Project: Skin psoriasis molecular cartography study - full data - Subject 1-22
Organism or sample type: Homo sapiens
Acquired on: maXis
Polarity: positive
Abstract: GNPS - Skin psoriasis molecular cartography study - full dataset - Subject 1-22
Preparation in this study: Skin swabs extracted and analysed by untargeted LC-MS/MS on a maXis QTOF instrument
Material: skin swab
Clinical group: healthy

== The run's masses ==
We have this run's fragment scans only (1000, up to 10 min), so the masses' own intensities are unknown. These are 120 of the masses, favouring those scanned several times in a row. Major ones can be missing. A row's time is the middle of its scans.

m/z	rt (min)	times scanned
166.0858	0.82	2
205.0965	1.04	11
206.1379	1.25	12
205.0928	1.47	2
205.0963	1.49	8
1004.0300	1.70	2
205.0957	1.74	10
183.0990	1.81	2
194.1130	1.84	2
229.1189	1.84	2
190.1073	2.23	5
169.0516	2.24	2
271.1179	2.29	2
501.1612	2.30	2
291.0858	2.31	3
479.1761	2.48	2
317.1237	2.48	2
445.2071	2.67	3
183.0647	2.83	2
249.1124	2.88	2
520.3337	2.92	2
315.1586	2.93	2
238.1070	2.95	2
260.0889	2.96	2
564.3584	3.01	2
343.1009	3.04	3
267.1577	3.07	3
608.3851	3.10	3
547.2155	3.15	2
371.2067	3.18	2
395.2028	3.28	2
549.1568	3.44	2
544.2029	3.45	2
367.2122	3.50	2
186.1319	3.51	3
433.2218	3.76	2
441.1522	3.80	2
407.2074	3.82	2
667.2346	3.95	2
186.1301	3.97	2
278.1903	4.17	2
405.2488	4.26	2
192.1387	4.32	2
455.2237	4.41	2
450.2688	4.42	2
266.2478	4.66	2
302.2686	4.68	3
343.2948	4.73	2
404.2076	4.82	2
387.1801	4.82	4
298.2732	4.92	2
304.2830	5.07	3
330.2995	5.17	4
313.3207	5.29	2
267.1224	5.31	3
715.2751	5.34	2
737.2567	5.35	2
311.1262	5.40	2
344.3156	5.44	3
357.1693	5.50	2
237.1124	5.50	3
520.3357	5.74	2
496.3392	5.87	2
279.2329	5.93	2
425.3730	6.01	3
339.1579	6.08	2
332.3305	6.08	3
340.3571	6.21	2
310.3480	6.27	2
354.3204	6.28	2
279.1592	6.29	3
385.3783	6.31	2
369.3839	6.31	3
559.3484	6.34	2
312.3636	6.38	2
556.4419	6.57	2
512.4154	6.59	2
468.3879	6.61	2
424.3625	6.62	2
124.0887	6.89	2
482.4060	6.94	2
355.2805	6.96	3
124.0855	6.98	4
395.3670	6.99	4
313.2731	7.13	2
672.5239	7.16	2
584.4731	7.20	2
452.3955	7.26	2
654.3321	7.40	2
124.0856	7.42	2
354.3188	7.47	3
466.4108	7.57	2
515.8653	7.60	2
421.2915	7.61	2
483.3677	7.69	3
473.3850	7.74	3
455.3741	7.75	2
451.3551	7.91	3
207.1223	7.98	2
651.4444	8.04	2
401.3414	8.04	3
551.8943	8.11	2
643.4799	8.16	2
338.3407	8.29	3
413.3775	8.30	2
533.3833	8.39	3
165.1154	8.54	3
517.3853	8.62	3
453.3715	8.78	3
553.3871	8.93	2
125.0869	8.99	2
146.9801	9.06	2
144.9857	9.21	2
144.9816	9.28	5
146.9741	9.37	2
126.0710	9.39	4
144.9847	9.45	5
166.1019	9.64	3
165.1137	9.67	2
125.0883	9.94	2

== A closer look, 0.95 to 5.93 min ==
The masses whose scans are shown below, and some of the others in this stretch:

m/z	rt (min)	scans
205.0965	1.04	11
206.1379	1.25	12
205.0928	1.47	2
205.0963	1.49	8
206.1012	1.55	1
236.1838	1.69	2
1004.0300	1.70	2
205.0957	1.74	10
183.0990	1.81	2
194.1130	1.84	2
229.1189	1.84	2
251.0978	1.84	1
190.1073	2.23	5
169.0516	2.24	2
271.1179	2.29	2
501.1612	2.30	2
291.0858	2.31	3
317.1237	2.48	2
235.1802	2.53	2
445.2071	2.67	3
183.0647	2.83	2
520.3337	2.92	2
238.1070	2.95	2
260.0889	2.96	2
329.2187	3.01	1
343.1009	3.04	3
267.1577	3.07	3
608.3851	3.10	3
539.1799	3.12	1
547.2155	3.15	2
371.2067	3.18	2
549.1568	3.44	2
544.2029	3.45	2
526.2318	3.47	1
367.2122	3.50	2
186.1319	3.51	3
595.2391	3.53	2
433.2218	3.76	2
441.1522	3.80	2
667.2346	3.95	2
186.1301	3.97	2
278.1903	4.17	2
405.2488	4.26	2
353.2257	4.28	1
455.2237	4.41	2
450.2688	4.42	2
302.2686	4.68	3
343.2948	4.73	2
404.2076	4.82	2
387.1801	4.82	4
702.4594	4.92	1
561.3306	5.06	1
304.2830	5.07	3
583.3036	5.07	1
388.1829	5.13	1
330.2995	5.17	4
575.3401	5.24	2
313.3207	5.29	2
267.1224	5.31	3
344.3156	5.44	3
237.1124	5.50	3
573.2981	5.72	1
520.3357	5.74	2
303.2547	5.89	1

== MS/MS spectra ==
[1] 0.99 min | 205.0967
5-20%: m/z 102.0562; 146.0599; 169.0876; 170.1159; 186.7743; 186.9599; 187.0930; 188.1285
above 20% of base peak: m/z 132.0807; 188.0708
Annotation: Ion C11H13N2O2+, likely [M+H]+ of C11H12N2O2; structure open.
Peaks:
188.0708 C11H10NO2+ (NH3 lost)
146.0599 C9H8NO+ (C2H5NO lost)
132.0807 C9H10N+ (C2H3NO2 lost)
Ranked candidates for C11H12N2O2 [M+H]+:
0.13 Tryptophan, NC(Cc1c[nH]c2ccccc12)C(=O)O
0.87 something else

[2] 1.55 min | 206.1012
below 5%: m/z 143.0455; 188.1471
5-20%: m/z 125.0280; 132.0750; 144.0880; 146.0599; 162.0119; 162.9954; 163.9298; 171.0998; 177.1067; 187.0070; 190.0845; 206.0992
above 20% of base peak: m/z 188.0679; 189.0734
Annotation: Best ion formula, uncertain: C11H13N2O2+. What was isolated is the M+1 isotope of that ion.

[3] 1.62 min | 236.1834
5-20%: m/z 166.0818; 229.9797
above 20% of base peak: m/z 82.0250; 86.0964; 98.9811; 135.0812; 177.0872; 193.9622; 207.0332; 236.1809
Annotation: No confident formula. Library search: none.

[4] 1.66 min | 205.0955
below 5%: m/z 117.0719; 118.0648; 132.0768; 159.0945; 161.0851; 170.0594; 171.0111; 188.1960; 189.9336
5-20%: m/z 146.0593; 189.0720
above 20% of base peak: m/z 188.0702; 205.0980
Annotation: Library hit: Tryptophan; C11H12N2O2; [M+H]+; NC(Cc1c[nH]c2ccccc12)C(=O)O. Ambiguous: O=C(O)CNCc1c[nH]c2ccccc12 fits too. Belongs to Indoles and derivatives.
Peaks:
205.0980 C11H13N2O2+ (precursor)
188.0702 C11H10NO2+ (NH3 lost)
170.0594 C11H8NO+ (H2O + NH3 lost)
146.0593 C9H8NO+ (C2H5NO lost)
118.0648 C8H8N+ (C3H5NO2 lost)

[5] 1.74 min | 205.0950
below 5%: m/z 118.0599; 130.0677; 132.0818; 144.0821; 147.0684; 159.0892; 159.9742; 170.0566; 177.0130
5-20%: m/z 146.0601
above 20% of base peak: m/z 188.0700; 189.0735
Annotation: C11H12N2O2, seen as [M+H]+; assigned to Tryptophan, NC(Cc1c[nH]c2ccccc12)C(=O)O. Class: Indoles and derivatives.
Peaks:
188.0700 C11H10NO2+ (NH3 lost)
146.0601 C9H8NO+ (C2H5NO lost)
Ranked candidates for C11H12N2O2 [M+H]+:
0.92 Tryptophan, NC(Cc1c[nH]c2ccccc12)C(=O)O
0.08 something else

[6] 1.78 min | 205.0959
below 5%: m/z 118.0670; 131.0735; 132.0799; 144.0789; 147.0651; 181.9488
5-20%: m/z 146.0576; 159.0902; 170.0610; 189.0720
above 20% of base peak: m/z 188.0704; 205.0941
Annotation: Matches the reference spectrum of Tryptophan. Formula C11H12N2O2, ion [M+H]+, structure NC(Cc1c[nH]c2ccccc12)C(=O)O. Alternative with the same formula: O=C(O)CNCc1c[nH]c2ccccc12. (Organoheterocyclic compounds / Indoles and derivatives).
Peaks:
188.0704 C11H10NO2+ (NH3 lost)
170.0610 C11H8NO+ (H2O + NH3 lost)
132.0799 C9H10N+ (C2H3NO2 lost)

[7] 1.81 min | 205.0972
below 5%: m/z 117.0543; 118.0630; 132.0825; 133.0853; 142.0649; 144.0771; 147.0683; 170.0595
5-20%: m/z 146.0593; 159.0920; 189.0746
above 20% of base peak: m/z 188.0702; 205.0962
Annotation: Level 2: Tryptophan | C11H12N2O2 | [M+H]+ | NC(Cc1c[nH]c2ccccc12)C(=O)O Ambiguous: O=C(O)CNCc1c[nH]c2ccccc12 fits too. Belongs to Organoheterocyclic compounds > Indoles and derivatives.
Peaks:
205.0962 C11H13N2O2+ (precursor)
188.0702 C11H10NO2+ (NH3 lost)
170.0595 C11H8NO+ (H2O + NH3 lost)
159.0920 C10H11N2+ (CH2O2 lost)
146.0593 C9H8NO+ (C2H5NO lost)

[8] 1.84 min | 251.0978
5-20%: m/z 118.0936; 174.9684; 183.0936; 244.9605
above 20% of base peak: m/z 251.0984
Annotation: Best ion formula, uncertain: C10H16N2NaO4+. This ion alone may not settle the call.

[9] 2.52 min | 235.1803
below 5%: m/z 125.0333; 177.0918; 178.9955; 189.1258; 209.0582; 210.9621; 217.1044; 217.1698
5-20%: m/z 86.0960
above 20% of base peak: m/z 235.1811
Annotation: Ion C14H23N2O+, likely [M+H]+ of C14H22N2O; structure open. Class: Benzene and substituted derivatives.
Peaks:
235.1811 C14H23N2O+ (precursor)
217.1698 C14H21N2+ (H2O lost)
189.1258 C13H17O+ (CH6N2 lost)
86.0960 C5H12N+

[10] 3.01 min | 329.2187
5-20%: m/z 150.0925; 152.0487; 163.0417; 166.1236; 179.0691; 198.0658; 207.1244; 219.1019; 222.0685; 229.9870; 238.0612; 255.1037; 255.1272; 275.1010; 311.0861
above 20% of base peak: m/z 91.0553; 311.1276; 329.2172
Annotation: Ion formula C15H29N4O4+; adduct and structure open. A better scan would help confirm this.

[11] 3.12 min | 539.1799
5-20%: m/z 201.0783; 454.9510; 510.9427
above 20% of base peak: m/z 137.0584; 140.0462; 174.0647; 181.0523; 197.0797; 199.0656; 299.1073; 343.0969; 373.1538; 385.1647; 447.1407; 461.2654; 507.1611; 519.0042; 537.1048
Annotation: Best ion formula, uncertain: C25H31O13+. A better scan would help confirm this. Much of the strong signal is not assigned to this ion.

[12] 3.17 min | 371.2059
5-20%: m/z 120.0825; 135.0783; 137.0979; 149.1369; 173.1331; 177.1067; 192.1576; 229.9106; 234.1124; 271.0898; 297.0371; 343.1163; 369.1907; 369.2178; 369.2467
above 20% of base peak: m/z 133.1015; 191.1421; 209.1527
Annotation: Ion formula C19H31O7+; adduct and structure open.
Peaks:
209.1527 C13H21O2+
191.1421 C13H19O+
173.1331 C13H17+
133.1015 C10H13+

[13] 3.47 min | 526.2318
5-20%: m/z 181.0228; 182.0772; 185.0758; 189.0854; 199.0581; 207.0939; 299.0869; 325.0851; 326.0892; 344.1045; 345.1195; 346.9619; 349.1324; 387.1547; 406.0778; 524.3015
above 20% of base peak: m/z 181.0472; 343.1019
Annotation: Best ion formula, uncertain: C25H36NO11+. A better scan would help confirm this. Much of the strong signal is not assigned to this ion.

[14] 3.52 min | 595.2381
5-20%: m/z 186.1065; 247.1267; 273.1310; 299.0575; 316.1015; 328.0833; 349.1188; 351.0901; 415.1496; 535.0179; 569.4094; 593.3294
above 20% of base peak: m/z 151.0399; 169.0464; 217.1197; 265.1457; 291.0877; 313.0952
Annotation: Best ion formula, uncertain: C29H39O13+.

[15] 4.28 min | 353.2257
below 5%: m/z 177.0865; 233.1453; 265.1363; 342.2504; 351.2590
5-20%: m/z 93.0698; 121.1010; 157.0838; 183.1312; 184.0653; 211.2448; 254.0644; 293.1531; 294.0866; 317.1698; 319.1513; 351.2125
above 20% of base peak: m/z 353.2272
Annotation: By mass alone: 121.1010 C9H13+, 93.0698 C7H9+. No confident formula. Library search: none.

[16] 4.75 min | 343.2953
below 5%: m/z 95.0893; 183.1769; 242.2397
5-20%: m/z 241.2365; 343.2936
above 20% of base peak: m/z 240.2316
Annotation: Ion formula C19H39N2O3+; adduct and structure open. Class: Carboxylic acids and derivatives.
Peaks:
343.2936 C19H39N2O3+ (precursor)
240.2316 C15H30NO+

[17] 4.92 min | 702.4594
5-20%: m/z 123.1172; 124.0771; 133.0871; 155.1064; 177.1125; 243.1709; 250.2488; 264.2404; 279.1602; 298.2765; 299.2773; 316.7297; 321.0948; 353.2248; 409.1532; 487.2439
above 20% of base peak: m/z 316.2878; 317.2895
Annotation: By mass alone: 123.1172 C9H15+. No confident formula. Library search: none.

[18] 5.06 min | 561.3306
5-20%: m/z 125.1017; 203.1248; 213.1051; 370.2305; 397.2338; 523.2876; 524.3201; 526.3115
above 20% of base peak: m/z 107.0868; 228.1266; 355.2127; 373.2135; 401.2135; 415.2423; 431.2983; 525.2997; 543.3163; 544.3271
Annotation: Best ion formula, uncertain: C28H49O11+. A better scan would help confirm this.

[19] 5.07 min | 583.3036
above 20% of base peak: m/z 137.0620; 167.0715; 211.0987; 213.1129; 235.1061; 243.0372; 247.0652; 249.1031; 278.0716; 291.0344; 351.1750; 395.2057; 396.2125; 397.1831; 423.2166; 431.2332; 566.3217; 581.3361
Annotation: Best ion formula, uncertain: C28H48NaO11+. This ion alone may not settle the call.

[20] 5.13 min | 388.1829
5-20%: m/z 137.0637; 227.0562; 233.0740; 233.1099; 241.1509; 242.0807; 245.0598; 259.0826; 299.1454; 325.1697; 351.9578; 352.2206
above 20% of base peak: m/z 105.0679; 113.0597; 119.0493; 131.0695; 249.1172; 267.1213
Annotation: Best ion formula, uncertain: C22H27O6+. What was isolated is the M+1 isotope of that ion.

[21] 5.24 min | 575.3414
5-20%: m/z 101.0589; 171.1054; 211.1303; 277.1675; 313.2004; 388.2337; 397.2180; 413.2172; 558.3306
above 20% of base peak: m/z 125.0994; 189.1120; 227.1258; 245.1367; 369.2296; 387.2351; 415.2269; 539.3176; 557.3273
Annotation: Ion C29H51O11+, likely [M+H]+ of C29H50O11; structure open. Class: Glycerolipids.
Peaks:
557.3273 C29H49O10+ (H2O lost)
539.3176 C29H47O9+ (2 H2O lost)
413.2172 C21H33O8+
387.2351 C20H35O7+
369.2296 C20H33O6+
313.2004 C17H29O5+
245.1367 C12H21O5+
227.1258 C12H19O4+
189.1120 C9H17O4+
101.0589 C5H9O2+

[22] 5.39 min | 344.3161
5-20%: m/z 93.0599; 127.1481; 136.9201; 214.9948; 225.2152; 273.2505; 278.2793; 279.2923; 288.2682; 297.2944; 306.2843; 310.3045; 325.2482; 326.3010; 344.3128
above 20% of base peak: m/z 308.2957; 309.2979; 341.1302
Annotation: Ion formula C20H42NO3+; adduct and structure open.
Peaks:
344.3128 C20H42NO3+ (precursor)
308.2957 C20H38NO+ (2 H2O lost)
127.1481 C9H19+

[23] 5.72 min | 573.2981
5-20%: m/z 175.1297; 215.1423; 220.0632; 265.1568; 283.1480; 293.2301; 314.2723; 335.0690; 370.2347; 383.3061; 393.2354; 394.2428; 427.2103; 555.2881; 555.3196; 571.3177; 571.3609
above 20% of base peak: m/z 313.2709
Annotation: Best ion formula, uncertain: C25H50O12P+. A better scan would help confirm this.

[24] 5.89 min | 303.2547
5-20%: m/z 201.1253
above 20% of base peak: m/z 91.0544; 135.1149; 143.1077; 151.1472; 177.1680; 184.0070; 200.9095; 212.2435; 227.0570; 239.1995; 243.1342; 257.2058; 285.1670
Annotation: Best ion formula, uncertain: C17H35O4+. A better scan would help confirm this. Much of the strong signal is not assigned to this ion.

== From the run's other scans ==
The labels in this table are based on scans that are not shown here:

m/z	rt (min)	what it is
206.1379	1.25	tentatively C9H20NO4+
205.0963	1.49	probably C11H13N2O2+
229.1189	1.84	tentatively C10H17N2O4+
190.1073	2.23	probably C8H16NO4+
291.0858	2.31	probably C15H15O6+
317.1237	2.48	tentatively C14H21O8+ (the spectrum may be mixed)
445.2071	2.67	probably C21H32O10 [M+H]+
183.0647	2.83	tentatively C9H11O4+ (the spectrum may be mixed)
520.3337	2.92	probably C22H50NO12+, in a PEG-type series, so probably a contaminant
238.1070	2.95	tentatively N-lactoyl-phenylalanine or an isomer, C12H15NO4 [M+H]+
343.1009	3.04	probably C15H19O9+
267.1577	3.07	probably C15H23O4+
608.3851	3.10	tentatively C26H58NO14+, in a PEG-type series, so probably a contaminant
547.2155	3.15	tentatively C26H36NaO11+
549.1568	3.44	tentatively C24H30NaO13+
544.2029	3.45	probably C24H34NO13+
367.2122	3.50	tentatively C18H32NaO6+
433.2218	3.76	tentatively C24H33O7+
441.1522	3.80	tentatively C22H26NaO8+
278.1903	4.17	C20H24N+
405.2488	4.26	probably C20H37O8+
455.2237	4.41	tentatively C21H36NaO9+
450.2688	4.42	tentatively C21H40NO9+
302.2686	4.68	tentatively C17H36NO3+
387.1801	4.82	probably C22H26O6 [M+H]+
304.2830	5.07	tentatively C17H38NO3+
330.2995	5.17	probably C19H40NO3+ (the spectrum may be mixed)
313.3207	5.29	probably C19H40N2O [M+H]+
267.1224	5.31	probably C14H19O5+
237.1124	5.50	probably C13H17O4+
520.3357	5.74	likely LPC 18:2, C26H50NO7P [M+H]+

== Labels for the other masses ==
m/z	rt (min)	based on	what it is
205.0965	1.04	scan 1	probably C11H12N2O2 [M+H]+
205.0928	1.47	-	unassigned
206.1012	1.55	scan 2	perhaps an isotope peak of C11H13N2O2+
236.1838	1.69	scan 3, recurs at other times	unassigned (perhaps background, or a peak's tail)
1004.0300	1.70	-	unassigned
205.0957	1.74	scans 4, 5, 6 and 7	putatively Tryptophan or an isomer, C11H12N2O2 [M+H]+
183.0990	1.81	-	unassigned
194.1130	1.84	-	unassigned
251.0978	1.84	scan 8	tentatively C10H16N2NaO4+
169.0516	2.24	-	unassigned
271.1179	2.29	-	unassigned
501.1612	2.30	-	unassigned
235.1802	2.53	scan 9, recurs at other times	probably C14H22N2O [M+H]+ (perhaps background, or a peak's tail)
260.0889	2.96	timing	probably [M+Na]+ of the molecule that gives 238.1070 (tentatively N-lactoyl-phenylalanine or an isomer)
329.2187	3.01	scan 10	probably C15H29N4O4+
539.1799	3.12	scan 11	tentatively C25H31O13+ (the spectrum may be mixed)
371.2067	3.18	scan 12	C19H31O7+
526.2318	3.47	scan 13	tentatively C25H36NO11+ (the spectrum may be mixed)
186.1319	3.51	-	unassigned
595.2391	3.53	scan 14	tentatively C29H39O13+
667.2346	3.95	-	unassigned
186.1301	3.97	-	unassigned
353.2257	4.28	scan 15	unassigned
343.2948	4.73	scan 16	C19H39N2O3+
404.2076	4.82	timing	probably [M+NH4]+ of the molecule that gives 387.1801 (C22H26O6)
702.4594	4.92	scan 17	unassigned
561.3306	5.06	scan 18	tentatively C28H49O11+
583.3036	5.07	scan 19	tentatively C28H48NaO11+
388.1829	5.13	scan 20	perhaps an isotope peak of C22H27O6+
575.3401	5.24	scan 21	probably C29H50O11 [M+H]+
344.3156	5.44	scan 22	C20H42NO3+
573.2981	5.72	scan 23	tentatively C25H50O12P+
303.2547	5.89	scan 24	tentatively C17H35O4+ (the spectrum may be mixed)

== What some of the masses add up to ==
- At 2.95 min, 2 masses probably come from one molecule, tentatively N-lactoyl-phenylalanine or an isomer (C12H15NO4): 238.1070 [M+H]+ and 260.0889 [M+Na]+.
- At 4.82 min, 2 masses probably come from one molecule, C22H26O6: 387.1801 [M+H]+ and 404.2076 [M+NH4]+.